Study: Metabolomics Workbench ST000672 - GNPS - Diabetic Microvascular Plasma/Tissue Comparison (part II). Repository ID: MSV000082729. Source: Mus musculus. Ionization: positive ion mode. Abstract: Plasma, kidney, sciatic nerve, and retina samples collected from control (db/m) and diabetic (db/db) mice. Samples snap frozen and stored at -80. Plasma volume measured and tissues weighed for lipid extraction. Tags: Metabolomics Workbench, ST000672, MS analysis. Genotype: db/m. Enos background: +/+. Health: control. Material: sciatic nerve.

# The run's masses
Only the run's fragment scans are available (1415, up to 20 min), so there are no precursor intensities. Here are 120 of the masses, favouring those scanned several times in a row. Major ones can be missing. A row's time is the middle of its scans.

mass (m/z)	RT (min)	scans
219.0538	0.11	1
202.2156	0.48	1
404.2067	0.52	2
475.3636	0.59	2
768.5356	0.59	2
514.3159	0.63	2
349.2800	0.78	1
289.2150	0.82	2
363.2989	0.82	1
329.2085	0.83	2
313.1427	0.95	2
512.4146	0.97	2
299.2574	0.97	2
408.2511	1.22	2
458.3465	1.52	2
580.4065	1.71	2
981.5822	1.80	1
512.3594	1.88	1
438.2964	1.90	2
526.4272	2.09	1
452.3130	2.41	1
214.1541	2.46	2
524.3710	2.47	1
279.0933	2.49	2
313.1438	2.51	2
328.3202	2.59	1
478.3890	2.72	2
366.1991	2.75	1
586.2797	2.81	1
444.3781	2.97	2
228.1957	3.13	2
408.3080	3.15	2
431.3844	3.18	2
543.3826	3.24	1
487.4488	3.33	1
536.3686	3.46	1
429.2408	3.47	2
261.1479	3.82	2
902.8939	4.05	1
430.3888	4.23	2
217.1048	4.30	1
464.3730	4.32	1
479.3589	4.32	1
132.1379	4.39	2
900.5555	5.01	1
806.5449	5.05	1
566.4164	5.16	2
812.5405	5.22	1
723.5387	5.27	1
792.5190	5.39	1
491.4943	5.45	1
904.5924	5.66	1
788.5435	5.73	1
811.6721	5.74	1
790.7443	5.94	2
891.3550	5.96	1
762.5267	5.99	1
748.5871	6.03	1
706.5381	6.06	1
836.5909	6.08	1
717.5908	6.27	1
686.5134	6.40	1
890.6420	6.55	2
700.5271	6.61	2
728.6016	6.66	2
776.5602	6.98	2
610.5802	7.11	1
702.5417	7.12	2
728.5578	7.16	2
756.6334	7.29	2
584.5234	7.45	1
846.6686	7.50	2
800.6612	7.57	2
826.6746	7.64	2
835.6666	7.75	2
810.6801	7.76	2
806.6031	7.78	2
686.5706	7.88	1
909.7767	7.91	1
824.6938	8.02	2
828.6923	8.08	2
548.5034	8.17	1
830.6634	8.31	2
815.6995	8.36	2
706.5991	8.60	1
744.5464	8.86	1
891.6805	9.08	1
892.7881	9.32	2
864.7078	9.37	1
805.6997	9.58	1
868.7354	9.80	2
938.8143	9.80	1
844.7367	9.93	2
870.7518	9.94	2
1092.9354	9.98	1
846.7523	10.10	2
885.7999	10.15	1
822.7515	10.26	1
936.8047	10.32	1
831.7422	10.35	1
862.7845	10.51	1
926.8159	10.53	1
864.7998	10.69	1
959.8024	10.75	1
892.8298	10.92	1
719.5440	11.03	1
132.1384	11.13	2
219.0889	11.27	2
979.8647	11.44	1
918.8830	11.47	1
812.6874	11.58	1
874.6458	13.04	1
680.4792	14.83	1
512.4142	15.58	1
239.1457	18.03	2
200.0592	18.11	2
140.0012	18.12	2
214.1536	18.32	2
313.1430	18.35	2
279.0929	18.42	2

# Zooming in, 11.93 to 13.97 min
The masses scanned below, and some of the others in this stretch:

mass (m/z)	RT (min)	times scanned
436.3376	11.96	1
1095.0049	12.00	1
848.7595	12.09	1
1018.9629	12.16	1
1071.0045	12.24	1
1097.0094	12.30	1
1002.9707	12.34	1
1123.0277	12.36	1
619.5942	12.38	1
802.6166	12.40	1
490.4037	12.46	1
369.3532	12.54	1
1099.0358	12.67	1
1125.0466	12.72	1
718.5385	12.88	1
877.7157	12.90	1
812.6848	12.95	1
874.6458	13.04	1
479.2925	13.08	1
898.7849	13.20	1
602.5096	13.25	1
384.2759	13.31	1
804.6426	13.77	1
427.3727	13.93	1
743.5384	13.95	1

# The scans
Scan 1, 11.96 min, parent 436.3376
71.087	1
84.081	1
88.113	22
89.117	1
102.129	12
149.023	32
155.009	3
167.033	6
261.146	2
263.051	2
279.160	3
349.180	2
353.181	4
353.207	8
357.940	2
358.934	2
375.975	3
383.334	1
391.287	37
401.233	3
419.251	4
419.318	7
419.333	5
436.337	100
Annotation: By mass alone: 102.129 C6H16N+, 88.113 C5H14N+.

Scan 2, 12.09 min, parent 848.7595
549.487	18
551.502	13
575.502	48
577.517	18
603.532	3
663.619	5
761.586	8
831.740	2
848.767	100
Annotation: Best ion formula, uncertain: C53H100NO6+.

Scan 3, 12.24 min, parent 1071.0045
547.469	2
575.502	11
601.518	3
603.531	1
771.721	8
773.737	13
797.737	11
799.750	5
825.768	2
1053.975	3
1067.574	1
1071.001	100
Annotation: Best ion formula, uncertain: C69H132NO6+.
Peak formulas, by exact mass:
m/z 601.518 C39H69O4+
m/z 771.721 C51H95O4+
m/z 773.737 C51H97O4+
m/z 797.737 C53H97O4+
m/z 825.768 C55H101O4+
m/z 1053.975 C69H129O6+ (NH3 lost)
m/z 1071.001 precursor

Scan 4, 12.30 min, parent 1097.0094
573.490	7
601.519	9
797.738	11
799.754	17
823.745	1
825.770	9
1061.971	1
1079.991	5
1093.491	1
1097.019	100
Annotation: C71H134NO6+; most likely C71H130O6 as [M+NH4]+. No structure assigned. Confidence 0.98. Likely class: Glycerolipids.
Peak formulas, by exact mass:
m/z 797.738 C53H97O4+
m/z 799.754 C53H99O4+
m/z 825.770 C55H101O4+
m/z 1079.991 C71H131O6+ (NH3 lost)
m/z 1097.019 precursor

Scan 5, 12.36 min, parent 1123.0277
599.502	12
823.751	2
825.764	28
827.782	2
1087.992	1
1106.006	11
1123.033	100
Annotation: The ion is C73H136NO6+. Confidence 0.99. Likely class: Glycerolipids.
Peak formulas, by exact mass:
m/z 825.764 C54H99NO4+•
m/z 827.782 C55H103O4+
m/z 1106.006 C73H133O6+ (NH3 lost)
m/z 1123.033 precursor

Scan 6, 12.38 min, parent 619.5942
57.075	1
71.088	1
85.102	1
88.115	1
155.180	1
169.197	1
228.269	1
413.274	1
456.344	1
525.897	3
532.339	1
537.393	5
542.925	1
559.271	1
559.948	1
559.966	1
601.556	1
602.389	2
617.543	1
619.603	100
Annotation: By mass alone: 155.180 C11H23+, 85.102 C6H13+.

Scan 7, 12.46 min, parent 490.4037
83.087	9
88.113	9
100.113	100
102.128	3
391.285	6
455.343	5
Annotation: Ranked ion formulas (unconfirmed): C34H52NO+, score 0.82. If C34H52NO+: peaks explained: 100.113 C6H14N+, 83.087 C6H11+.

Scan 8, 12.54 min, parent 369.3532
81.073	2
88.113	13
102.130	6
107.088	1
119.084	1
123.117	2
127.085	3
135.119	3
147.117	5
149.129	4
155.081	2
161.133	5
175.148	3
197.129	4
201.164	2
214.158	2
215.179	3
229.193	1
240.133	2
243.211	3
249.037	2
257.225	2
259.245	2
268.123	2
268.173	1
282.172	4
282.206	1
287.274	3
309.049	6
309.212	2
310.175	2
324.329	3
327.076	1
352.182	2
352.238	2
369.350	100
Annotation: By mass alone: 161.133 C12H17+, 147.117 C11H15+, 123.117 C9H15+, 88.113 C5H14N+.

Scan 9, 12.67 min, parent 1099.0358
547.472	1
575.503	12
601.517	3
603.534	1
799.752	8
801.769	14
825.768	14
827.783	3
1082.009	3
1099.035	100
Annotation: C71H136NO6+; most likely C71H132O6 as [M+NH4]+. No structure assigned. Confidence 0.95. Likely class: Glycerolipids.
Peak formulas, by exact mass:
m/z 799.752 C53H99O4+
m/z 801.769 C53H101O4+
m/z 825.768 C55H101O4+
m/z 827.783 C55H103O4+
m/z 1082.009 C71H133O6+ (NH3 lost)
m/z 1099.035 precursor

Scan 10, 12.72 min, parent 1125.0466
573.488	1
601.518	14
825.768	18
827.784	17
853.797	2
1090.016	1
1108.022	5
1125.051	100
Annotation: Best ion formula, uncertain: C73H138NO6+.
Peak formulas, by exact mass:
m/z 825.768 C55H101O4+
m/z 827.784 C55H103O4+
m/z 1108.022 C73H135O6+ (NH3 lost)
m/z 1125.051 precursor

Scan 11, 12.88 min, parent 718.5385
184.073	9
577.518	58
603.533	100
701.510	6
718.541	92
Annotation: The ion is C39H77NO8P+.

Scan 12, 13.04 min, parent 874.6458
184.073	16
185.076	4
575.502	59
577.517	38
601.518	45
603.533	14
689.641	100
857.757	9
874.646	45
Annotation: Best ion formula, uncertain: C48H93NO10P+. Confidence 0.69.
Peak formulas, by exact mass:
m/z 184.073 C5H15NO4P+
m/z 575.502 C37H67O4+
m/z 577.517 C37H69O4+
m/z 601.518 C39H69O4+
m/z 603.533 C39H71O4+
m/z 874.646 precursor

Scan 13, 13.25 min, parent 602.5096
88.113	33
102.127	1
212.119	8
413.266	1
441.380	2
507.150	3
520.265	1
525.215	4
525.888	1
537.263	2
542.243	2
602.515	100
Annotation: Best ion formula, uncertain: C38H68NO4+. A better scan would help confirm this. Confidence 0.51.
Peak formulas, by exact mass:
m/z 88.113 C5H14N+
m/z 602.515 precursor

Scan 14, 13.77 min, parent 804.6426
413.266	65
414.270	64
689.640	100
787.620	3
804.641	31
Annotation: Best ion formula, uncertain: C45H91NO8P+. Confidence 0.83. Likely class: Glycerophospholipids.
Peak formulas, by exact mass:
m/z 413.266 C19H42O7P+
m/z 804.641 precursor

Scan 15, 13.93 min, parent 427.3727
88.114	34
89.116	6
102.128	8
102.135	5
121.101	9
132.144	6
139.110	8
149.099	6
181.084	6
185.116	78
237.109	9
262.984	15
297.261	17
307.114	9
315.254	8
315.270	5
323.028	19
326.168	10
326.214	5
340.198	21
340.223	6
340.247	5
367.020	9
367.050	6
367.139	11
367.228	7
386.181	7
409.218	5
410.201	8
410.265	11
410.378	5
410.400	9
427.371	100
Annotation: By mass alone: 121.101 C9H13+, 102.128 C6H16N+.

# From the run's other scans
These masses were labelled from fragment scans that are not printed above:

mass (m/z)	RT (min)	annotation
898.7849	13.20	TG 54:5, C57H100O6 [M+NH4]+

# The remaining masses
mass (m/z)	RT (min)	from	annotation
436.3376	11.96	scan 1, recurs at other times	unassigned (perhaps background, or a peak's tail)
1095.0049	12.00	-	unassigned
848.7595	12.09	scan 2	perhaps an isotope peak of C53H100NO6+
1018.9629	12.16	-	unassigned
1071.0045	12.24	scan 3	tentatively C69H132NO6+
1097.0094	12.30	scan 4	probably C71H130O6 [M+NH4]+
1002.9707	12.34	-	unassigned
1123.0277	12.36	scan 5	C73H136NO6+
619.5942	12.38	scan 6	unassigned
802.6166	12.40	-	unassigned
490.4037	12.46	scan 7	unassigned
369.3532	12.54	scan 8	unassigned
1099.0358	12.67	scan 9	probably C71H132O6 [M+NH4]+
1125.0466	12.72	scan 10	tentatively C73H138NO6+
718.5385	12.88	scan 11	probably C39H77NO8P+
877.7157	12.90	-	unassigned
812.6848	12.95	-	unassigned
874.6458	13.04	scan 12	tentatively C48H93NO10P+
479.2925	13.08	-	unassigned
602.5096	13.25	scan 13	tentatively C38H68NO4+
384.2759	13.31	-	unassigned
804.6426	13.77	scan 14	tentatively C45H91NO8P+
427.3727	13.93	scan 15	unassigned
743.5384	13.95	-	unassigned